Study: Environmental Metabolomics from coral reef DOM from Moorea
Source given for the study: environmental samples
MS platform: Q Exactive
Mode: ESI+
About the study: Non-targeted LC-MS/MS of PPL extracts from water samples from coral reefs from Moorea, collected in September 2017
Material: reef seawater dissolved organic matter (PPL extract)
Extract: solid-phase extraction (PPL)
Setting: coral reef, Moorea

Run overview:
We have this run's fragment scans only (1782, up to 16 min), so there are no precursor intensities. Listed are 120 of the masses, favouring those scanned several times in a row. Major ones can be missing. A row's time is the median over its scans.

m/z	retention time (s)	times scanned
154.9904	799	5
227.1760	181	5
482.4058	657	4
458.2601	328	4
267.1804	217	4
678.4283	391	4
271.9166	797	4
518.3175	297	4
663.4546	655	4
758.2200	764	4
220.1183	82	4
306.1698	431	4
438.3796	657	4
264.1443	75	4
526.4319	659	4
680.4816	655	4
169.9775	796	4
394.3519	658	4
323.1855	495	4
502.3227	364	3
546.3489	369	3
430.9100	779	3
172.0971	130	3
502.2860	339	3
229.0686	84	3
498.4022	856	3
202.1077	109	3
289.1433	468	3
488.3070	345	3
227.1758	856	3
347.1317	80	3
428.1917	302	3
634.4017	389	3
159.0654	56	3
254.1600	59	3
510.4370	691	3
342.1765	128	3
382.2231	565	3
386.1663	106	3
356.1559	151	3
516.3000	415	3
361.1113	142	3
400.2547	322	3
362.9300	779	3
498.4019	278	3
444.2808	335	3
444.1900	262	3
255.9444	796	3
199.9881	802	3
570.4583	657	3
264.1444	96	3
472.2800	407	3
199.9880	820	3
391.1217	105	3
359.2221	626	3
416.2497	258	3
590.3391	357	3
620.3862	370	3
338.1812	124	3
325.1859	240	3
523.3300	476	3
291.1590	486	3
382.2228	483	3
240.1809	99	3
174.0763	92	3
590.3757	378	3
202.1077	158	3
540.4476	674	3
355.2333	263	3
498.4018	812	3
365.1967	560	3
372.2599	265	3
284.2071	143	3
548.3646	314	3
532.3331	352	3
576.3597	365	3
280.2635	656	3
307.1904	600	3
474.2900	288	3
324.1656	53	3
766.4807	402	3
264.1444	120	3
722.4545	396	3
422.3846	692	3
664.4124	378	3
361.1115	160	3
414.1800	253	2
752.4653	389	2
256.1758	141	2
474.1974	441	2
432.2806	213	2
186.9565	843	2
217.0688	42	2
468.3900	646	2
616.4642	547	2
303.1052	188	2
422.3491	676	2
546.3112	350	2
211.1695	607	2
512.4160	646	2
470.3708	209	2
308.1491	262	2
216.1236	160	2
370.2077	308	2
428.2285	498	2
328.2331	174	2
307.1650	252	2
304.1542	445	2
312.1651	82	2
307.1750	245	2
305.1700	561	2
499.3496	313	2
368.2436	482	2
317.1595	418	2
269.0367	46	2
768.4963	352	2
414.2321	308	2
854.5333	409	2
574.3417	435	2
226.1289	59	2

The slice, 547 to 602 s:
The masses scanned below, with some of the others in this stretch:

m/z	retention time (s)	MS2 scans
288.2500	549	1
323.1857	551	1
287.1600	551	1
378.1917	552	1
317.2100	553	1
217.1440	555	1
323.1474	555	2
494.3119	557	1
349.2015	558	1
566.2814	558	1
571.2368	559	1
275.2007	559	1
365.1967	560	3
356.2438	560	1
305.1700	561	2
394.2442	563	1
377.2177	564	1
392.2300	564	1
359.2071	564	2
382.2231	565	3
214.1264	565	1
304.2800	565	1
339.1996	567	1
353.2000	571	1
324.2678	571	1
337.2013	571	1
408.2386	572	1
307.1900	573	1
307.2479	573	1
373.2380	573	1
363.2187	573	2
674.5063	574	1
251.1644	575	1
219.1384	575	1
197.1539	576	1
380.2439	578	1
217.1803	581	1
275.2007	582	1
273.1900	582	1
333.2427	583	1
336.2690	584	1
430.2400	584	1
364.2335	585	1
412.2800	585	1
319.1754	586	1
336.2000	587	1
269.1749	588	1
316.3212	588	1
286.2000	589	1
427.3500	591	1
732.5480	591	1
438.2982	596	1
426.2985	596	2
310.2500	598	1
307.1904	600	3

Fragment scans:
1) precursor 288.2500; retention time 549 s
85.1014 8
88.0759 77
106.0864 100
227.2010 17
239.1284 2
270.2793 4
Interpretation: Low-mass fragments fit 88.0759 C4H10NO+, 85.1014 C6H13+.

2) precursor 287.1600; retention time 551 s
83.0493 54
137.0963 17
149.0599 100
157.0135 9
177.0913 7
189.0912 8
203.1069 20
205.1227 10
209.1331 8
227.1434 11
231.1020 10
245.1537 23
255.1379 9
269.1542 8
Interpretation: Ranked ion formulas (unconfirmed): C13H23N2O5+ 0.22. Low-mass fragments fit 157.0135 C6H5O5+, 137.0963 C9H13O+, 83.0493 C5H7O+.

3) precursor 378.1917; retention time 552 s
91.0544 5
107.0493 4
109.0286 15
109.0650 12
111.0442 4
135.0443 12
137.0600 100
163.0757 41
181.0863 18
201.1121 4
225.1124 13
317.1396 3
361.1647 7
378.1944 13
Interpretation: [M+NH4]+ of C20H24O6; best candidate, uncertain: Dibenzo-18-crown-6, c1ccc2c(c1)OCCOCCOc1ccccc1OCCOCCO2. (p = 0.69). Likely class: Organooxygen compounds.
Possible structures for C20H24O6 [M+NH4]+ (probability): Dibenzo-18-crown-6, c1ccc2c(c1)OCCOCCOc1ccccc1OCCOCCO2 (0.69); c1ccc2c(c1)OCCOCCOCCOc1ccccc1OCCO2 (0.07); something else (0.24)
Peaks: 91.0544 C7H7+; 107.0493 C7H7O+; 109.0286 C6H5O2+; 109.0650 C7H9O+; 135.0443 C8H7O2+; 137.0600 C8H9O2+; 163.0757 C10H11O2+; 181.0863 C10H13O3+ (loss of C10H15NO3); 225.1124 C12H17O4+ (loss of C8H11NO2); 361.1647 C20H25O6+ (loss of NH3); 378.1944 C20H28NO6+ precursor

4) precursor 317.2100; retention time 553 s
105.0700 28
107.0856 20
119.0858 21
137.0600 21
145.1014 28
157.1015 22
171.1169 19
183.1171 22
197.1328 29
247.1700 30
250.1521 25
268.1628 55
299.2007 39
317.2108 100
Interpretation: Low-mass fragments fit 171.1169 C13H15+, 157.1015 C12H13+, 145.1014 C11H13+, 137.0600 C8H9O2+, 119.0858 C9H11+, 107.0856 C8H11+, 105.0700 C8H9+.

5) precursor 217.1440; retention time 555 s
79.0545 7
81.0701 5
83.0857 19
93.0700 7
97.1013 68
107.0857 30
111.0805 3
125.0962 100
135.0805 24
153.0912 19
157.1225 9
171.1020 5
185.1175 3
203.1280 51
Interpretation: [M+H]+ of C11H20O4, probably Dimethyl azelate, COC(=O)CCCCCCCC(=O)OC. (p = 0.71). Likely class: Fatty Acyls.
Possible structures for C11H20O4 [M+H]+ (probability): Dimethyl azelate, COC(=O)CCCCCCCC(=O)OC (0.71); 10-Methoxy-10-oxodecanoic acid, COC(=O)CCCCCCCCC(=O)O (0.04); something else (0.25)
Peaks: 79.0545 C6H7+; 81.0701 C6H9+ (loss of C5H12O4); 83.0857 C6H11+ (loss of C5H10O4); 93.0700 C7H9+; 97.1013 C7H13+ (loss of C4H8O4); 107.0857 C8H11+; 125.0962 C8H13O+ (loss of C3H8O3); 135.0805 C9H11O+; 153.0912 C9H13O2+; 157.1225 C9H17O2+ from *CCCCCCCC(=O)OC; 171.1020 C9H15O3+ (loss of C2H6O); 203.1280 C10H19O4+ (loss of CH2)

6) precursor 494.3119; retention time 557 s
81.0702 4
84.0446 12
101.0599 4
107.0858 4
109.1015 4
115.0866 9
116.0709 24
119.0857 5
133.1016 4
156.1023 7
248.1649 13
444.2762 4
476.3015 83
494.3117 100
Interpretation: Ion formula C27H44NO7+; adduct and structure open. (p = 1.00).
Peaks: 81.0702 C6H9+; 84.0446 C4H6NO+; 101.0599 C5H9O2+; 107.0858 C8H11+; 109.1015 C8H13+; 116.0709 C5H10NO2+; 119.0857 C9H11+; 133.1016 C10H13+; 156.1023 C8H14NO2+; 248.1649 C15H22NO2+; 444.2762 C26H38NO5+; 476.3015 C27H42NO6+ (loss of H2O); 494.3117 C27H44NO7+ precursor

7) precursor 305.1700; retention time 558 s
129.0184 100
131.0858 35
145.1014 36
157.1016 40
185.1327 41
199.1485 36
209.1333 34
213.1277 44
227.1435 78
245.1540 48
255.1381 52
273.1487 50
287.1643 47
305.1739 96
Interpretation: Low-mass fragments fit 157.1016 C12H13+, 145.1014 C11H13+, 131.0858 C10H11+, 129.0184 C5H5O4+.

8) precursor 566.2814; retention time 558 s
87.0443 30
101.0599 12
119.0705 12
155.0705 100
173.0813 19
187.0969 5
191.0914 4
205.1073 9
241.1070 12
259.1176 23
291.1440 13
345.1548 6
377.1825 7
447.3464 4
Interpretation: Likely formula C25H40O13 ([M+NH4]+, ion C25H44NO13+). (p = 0.99). Likely class: Carboxylic acids and derivatives.
Possible structures for C25H40O13 [M+NH4]+ (probability): COC(=O)CC(C)OC(=O)CC(C)OC(=O)CC(C)OC(=O)CC(C)OC(=O)CC(C)OC(=O)CC(C)O (in silico) (0.16); something else (0.84)
Peaks: 87.0443 C4H7O2+; 101.0599 C5H9O2+; 119.0705 C5H11O3+; 155.0705 C8H11O3+; 173.0813 C8H13O4+; 187.0969 C9H15O4+; 205.1073 C9H17O5+; 241.1070 C12H17O5+; 259.1176 C12H19O6+; 291.1440 C13H23O7+; 345.1548 C16H25O8+

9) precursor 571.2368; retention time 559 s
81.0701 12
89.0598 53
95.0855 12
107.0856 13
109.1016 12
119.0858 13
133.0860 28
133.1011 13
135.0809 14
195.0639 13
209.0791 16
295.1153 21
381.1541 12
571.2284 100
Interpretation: Elutes with scan 8, and together they fit one molecule, C25H40O13, as [M+NH4]+ there and [M+Na]+ here. Without that clue: Ranked ion formulas (unconfirmed): C25H40NaO13+ 0.22. Low-mass fragments fit 135.0809 C9H11O+, 133.1011 C10H13+, 133.0860 C6H13O3+, 119.0858 C9H11+, 109.1016 C8H13+, 107.0856 C8H11+, 95.0855 C7H11+, 89.0598 C4H9O2+, 81.0701 C6H9+. Often a marker: 133.0860 (polyethylene glycol unit), 89.0598 (polyethylene glycol unit); isomers are possible.

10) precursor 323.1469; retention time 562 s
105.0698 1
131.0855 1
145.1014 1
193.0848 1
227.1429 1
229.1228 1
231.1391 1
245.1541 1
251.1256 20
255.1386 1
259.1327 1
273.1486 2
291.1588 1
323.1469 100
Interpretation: Tentative composition C15H24NaO6+. (p = 0.69).
Peaks: 229.1228 C15H17O2+; 251.1256 C12H20NaO4+ (loss of C3H4O2); 323.1469 C15H24NaO6+ precursor

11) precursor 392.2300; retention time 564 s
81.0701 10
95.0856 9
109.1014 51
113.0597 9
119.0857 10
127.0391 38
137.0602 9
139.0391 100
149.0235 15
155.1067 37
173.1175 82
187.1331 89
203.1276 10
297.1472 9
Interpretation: Likely formula C18H30O8 ([M+NH4]+, ion C18H34NO8+). (p = 0.88).
Peaks: 81.0701 C6H9+; 95.0856 C7H11+; 109.1014 C8H13+; 113.0597 C6H9O2+; 119.0857 C9H11+; 127.0391 C6H7O3+; 137.0602 C8H9O2+; 139.0391 C7H7O3+; 149.0235 C8H5O3+; 155.1067 C9H15O2+; 173.1175 C9H17O3+; 187.1331 C10H19O3+; 203.1276 C10H19O4+ (loss of C8H15NO4)

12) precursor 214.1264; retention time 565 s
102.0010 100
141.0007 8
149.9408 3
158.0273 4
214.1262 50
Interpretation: [M+H]+ of C11H19NOS: Octhilinone, CCCCCCCCn1sccc1=O. (p = 0.97).
Possible structures for C11H19NOS [M+H]+ (probability): Octhilinone, CCCCCCCCn1sccc1=O (0.97); something else (0.03)
Peaks: 102.0010 C3H4NOS+ (loss of C8H16); 214.1262 C11H20NOS+ precursor

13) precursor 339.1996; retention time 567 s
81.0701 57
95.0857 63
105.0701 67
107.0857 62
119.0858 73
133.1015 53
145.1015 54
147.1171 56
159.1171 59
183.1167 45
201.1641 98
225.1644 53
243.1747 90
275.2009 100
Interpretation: Ranked ion formulas (unconfirmed): C19H31O3S+ 0.63. If C19H31O3S+: assigned product ions: 275.2009 C18H27O2+, 243.1747 C17H23O+, 225.1644 C17H21+, 201.1641 C15H21+, 183.1167 C14H15+, 159.1171 C12H15+, 147.1171 C11H15+, 145.1015 C11H13+, 133.1015 C10H13+, 119.0858 C9H11+, 107.0857 C8H11+, 105.0701 C8H9+, 95.0857 C7H11+, 81.0701 C6H9+.

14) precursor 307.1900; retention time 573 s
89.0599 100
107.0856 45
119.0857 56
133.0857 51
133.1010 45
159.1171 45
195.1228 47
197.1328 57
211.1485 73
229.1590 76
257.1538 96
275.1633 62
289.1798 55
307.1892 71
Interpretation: Ion formula C18H27O4+; adduct and structure open. (p = 0.99).
Peaks: 107.0856 C8H11+; 119.0857 C9H11+ (loss of C9H16O4); 133.1010 C10H13+ (loss of C8H14O4); 159.1171 C12H15+ (loss of C6H12O4); 197.1328 C15H17+; 211.1485 C16H19+; 229.1590 C16H21O+ (loss of C2H6O3); 257.1538 C17H21O2+; 289.1798 C18H25O3+ (loss of H2O); 307.1892 C18H27O4+ precursor

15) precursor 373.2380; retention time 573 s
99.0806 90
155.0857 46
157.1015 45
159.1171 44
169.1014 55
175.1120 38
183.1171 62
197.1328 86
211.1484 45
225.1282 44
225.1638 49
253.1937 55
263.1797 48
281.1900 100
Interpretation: Ion formula C23H33O4+; adduct and structure open. (p = 0.96).
Peaks: 99.0806 C6H11O+; 155.0857 C12H11+; 157.1015 C12H13+; 159.1171 C12H15+; 169.1014 C13H13+; 175.1120 C12H15O+ (loss of C11H18O3); 183.1171 C14H15+ (loss of C9H18O4); 197.1328 C15H17+ (loss of C8H16O4); 211.1484 C16H19+ (loss of C7H14O4); 225.1282 C16H17O+ (loss of C7H16O3); 225.1638 C17H21+ (loss of C6H12O4); 263.1797 C20H23+; 281.1900 C20H25O+ (loss of C3H8O3)

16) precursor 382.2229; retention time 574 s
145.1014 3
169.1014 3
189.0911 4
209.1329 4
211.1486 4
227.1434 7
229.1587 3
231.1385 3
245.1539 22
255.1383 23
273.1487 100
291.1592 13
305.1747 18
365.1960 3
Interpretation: Likely formula C20H28O6 ([M+NH4]+, ion C20H32NO6+). (p = 0.97).
Peaks: 209.1329 C16H17+; 245.1539 C16H21O2+ (loss of C4H11NO4); 255.1383 C17H19O2+; 273.1487 C17H21O3+; 291.1592 C17H23O4+ (loss of C3H9NO2); 305.1747 C18H25O4+ (loss of C2H7NO2)

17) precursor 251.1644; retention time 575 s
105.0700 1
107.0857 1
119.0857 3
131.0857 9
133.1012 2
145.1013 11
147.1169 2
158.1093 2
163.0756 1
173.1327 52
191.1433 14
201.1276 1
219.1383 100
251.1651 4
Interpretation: Likely formula C15H22O3 ([M+H]+, ion C15H23O3+). (p = 0.96).
Possible structures for C15H22O3 [M+H]+ (probability): C=C1C2CCC(C)(C)C1CCC(=O)C2C(=O)OC (0.06); 3-(2-adamantyl)-2-(methoxymethyl)prop-2-enoic acid, COCC(=CC1C2CC3CC(C2)CC1C3)C(=O)O (0.04); something else (0.90)
Peaks: 131.0857 C10H11+ (loss of C5H12O3); 145.1013 C11H13+ (loss of C4H10O3); 173.1327 C13H17+ (loss of C2H6O3); 191.1433 C13H19O+ (loss of C2H4O2); 219.1383 C14H19O2+ (loss of CH4O); 251.1651 C15H23O3+ precursor

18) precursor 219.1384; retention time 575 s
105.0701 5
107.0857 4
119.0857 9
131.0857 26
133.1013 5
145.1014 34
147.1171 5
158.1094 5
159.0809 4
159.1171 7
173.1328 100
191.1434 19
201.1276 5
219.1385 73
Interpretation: Ion formula C14H19O2+; adduct and structure open. (p = 1.00).
Peaks: 105.0701 C8H9+ (loss of C6H10O2); 107.0857 C8H11+ (loss of C6H8O2); 119.0857 C9H11+ (loss of C5H8O2); 131.0857 C10H11+ (loss of C4H8O2); 133.1013 C10H13+ (loss of C4H6O2); 145.1014 C11H13+ (loss of C3H6O2); 147.1171 C11H15+ (loss of C3H4O2); 159.0809 C11H11O+ (loss of C3H8O); 159.1171 C12H15+ (loss of C2H4O2); 173.1328 C13H17+ (loss of CH2O2); 191.1434 C13H19O+ (loss of CO); 201.1276 C14H17O+ (loss of H2O); 219.1385 C14H19O2+ precursor

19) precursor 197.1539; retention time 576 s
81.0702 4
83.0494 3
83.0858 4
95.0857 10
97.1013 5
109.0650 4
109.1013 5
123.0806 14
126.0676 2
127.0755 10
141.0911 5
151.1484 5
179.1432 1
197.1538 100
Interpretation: Likely formula C12H20O2 ([M+H]+, ion C12H21O2+). (p = 0.99).
Possible structures for C12H20O2 [M+H]+ (probability): 3,4,5-Trimethyl-5-pentyl-5H-furan-2-one, CCCCCC1(C)OC(=O)C(C)=C1C (0.09); 2-hexyl-2,5-dimethylfuran-3-one, CCCCCCC1(C)OC(C)=CC1=O (0.04); 4-hexyl-5,5-dimethylfuran-2-one, CCCCCCC1=CC(=O)OC1(C)C (0.03); something else (0.84)
Peaks: 81.0702 C6H9+ (loss of C6H12O2); 83.0494 C5H7O+ (loss of C7H14O); 83.0858 C6H11+ (loss of C6H10O2); 95.0857 C7H11+ (loss of C5H10O2); 97.1013 C7H13+ (loss of C5H8O2); 109.0650 C7H9O+ (loss of C5H12O); 109.1013 C8H13+ (loss of C4H8O2); 123.0806 C8H11O+ (loss of C4H10O); 127.0755 C7H11O2+ (loss of C5H10); 141.0911 C8H13O2+ (loss of C4H8); 151.1484 C11H19+ (loss of CH2O2); 179.1432 C12H19O+ (loss of H2O); 197.1538 C12H21O2+ precursor

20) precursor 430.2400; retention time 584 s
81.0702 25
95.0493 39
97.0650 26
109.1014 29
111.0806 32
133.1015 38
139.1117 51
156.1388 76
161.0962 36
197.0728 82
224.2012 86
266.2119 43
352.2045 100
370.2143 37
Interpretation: Low-mass fragments fit 156.1388 C9H18NO+, 139.1117 C9H15O+, 133.1015 C10H13+, 111.0806 C7H11O+, 109.1014 C8H13+, 97.0650 C6H9O+, 95.0493 C6H7O+, 81.0702 C6H9+.

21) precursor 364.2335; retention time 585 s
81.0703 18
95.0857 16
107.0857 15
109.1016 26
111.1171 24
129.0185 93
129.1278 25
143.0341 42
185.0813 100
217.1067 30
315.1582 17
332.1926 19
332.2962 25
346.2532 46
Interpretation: Likely formula C17H30O7 ([M+NH4]+, ion C17H34NO7+). This scan alone may not settle the call. (p = 0.88).
Peaks: 81.0703 C6H9+; 95.0857 C7H11+; 107.0857 C8H11+; 109.1016 C8H13+; 111.1171 C8H15+; 129.0185 C5H5O4+; 129.1278 C8H17O+; 143.0341 C6H7O4+; 185.0813 C9H13O4+; 217.1067 C10H17O5+ (loss of C7H17NO2)

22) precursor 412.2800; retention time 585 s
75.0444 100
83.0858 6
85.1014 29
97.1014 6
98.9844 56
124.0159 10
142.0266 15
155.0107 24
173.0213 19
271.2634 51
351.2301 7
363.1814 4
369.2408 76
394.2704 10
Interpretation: Low-mass fragments fit 97.1014 C7H13+, 85.1014 C6H13+, 83.0858 C6H11+, 75.0444 C3H7O2+.

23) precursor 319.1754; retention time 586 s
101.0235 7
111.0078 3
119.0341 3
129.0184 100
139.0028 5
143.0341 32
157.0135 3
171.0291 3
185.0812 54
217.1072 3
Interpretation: Likely formula C15H26O7 ([M+H]+, ion C15H27O7+). (p = 1.00). Likely class: Carboxylic acids and derivatives.
Possible structures for C15H26O7 [M+H]+ (probability): CCCCOC(=O)CC(O)(CC(=O)OCCCC)C(=O)OC (in silico) (0.12); CCCCOC(=O)CC(O)(CC(=O)OC)C(=O)OCCCC (in silico) (0.07); CCCCOC(CC(=O)OC)(CC(=O)OCCC)C(=O)OC (0.03); something else (0.78)
Peaks: 101.0235 C4H5O3+; 129.0184 C5H5O4+ (loss of C10H22O3); 143.0341 C6H7O4+ (loss of C9H20O3); 185.0812 C9H13O4+ (loss of C6H14O3)

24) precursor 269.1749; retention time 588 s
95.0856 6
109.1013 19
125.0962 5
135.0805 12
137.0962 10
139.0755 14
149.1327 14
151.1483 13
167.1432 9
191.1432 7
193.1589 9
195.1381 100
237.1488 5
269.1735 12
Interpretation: Ion formula C15H25O4+; adduct and structure open. (p = 1.00).
Peaks: 95.0856 C7H11+ (loss of C8H14O4); 109.1013 C8H13+ (loss of C7H12O4); 125.0962 C8H13O+ (loss of C7H12O3); 135.0805 C9H11O+ (loss of C6H14O3); 137.0962 C9H13O+ (loss of C6H12O3); 139.0755 C8H11O2+ (loss of C7H14O2); 149.1327 C11H17+ (loss of C4H8O4); 151.1483 C11H19+ (loss of C4H6O4); 167.1432 C11H19O+ (loss of C4H6O3); 191.1432 C13H19O+ (loss of C2H6O3); 193.1589 C13H21O+ (loss of C2H4O3); 195.1381 C12H19O2+ (loss of C3H6O2); 237.1488 C14H21O3+ (loss of CH4O); 269.1735 C15H25O4+ precursor

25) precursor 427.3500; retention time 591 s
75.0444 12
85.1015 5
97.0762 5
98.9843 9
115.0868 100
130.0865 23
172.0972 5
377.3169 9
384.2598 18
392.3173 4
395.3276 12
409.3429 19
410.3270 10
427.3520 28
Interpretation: Low-mass fragments fit 172.0972 C8H14NO3+, 130.0865 C6H12NO2+, 115.0868 C5H11N2O+, 85.1015 C6H13+, 75.0444 C3H7O2+.

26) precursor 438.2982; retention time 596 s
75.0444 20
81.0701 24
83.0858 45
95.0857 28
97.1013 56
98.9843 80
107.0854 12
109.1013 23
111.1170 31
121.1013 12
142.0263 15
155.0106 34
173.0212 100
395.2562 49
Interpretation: A weak lead: LPE O-16:1, C21H44NO6P, [M+H]+. (p = 0.60).
Peaks: 75.0444 C3H7O2+; 81.0701 C6H9+; 83.0858 C6H11+; 95.0857 C7H11+; 97.1013 C7H13+; 98.9843 H4O4P+; 107.0854 C8H11+; 109.1013 C8H13+; 111.1170 C8H15+; 121.1013 C9H13+; 142.0263 C2H9NO4P+; 155.0106 C3H8O5P+; 173.0212 C3H10O6P+; 395.2562 C19H40O6P+ (loss of C2H5N)

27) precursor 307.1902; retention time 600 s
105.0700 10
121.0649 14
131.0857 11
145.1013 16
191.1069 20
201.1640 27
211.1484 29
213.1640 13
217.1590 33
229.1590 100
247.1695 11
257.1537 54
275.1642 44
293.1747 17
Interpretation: Ion formula C18H27O4+; adduct and structure open. (p = 0.99).
Peaks: 105.0700 C8H9+; 121.0649 C8H9O+ (loss of C10H18O3); 131.0857 C10H11+ (loss of C8H16O4); 145.1013 C11H13+ (loss of C7H14O4); 191.1069 C12H15O2+ (loss of C6H12O2); 201.1640 C15H21+ (loss of C3H6O4); 211.1484 C16H19+; 213.1640 C16H21+ (loss of C2H6O4); 217.1590 C15H21O+ (loss of C3H6O3); 229.1590 C16H21O+ (loss of C2H6O3); 247.1695 C16H23O2+ (loss of C2H4O2); 257.1537 C17H21O2+; 275.1642 C17H23O3+ (loss of CH4O); 293.1747 C17H25O4+ (loss of CH2)

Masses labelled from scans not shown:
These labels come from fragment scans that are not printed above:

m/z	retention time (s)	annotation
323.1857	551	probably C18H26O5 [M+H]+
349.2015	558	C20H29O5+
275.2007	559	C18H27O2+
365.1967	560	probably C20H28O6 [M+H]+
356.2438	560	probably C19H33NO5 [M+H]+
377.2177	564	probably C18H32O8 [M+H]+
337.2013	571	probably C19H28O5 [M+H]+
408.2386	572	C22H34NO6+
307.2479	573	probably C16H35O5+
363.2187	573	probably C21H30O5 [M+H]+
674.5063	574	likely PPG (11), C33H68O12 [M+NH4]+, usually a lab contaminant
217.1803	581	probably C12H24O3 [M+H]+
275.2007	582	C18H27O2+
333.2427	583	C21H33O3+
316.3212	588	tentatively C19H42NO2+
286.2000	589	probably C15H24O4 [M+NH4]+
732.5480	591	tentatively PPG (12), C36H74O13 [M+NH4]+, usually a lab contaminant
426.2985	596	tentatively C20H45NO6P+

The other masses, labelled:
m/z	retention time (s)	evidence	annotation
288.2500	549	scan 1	unknown
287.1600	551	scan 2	unknown
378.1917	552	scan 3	tentatively Dibenzo-18-crown-6, C20H24O6 [M+NH4]+, usually a lab contaminant
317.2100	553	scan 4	unknown
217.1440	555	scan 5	likely Dimethyl azelate, C11H20O4 [M+H]+
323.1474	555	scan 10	tentatively C15H24NaO6+
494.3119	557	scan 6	C27H44NO7+
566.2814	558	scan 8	probably C25H40O13 [M+NH4]+
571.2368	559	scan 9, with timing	probably [M+Na]+ of the molecule that gives 566.2814 (C25H40O13)
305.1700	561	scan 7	unknown
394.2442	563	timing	probably [M+NH4]+ of the molecule that gives 377.2177 (C18H32O8)
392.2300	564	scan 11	probably C18H30O8 [M+NH4]+
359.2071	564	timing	probably [M+H-H2O]+ of the molecule that gives 377.2177 (C18H32O8)
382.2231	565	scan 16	probably C20H28O6 [M+NH4]+
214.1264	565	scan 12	Octhilinone, C11H19NOS [M+H]+, usually a lab contaminant
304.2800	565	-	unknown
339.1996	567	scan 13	unknown
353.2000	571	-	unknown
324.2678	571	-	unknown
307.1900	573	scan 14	C18H27O4+
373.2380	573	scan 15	C23H33O4+
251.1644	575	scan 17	probably C15H22O3 [M+H]+
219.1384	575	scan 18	C14H19O2+
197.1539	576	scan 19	probably C12H20O2 [M+H]+
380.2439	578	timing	probably [M+NH4]+ of the molecule that gives 363.2187 (C21H30O5)
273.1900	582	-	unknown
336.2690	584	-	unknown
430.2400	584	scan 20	unknown
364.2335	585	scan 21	probably C17H30O7 [M+NH4]+
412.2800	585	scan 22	unknown
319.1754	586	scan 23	probably C15H26O7 [M+H]+
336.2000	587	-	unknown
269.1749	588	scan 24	C15H25O4+
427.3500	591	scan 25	unknown
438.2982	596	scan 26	tentatively LPE O-16:1, C21H44NO6P [M+H]+
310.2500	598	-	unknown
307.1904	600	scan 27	C18H27O4+

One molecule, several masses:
- At 558 s, 2 masses probably come from one molecule, C25H40O13: 566.2814 [M+NH4]+ and 571.2368 [M+Na]+.
- At 564 s, 3 masses probably come from one molecule, C18H32O8: 377.2177 [M+H]+, 394.2442 [M+NH4]+ and 359.2071 [M+H-H2O]+.
- At 573 s, 2 masses probably come from one molecule, C21H30O5: 363.2187 [M+H]+ and 380.2439 [M+NH4]+.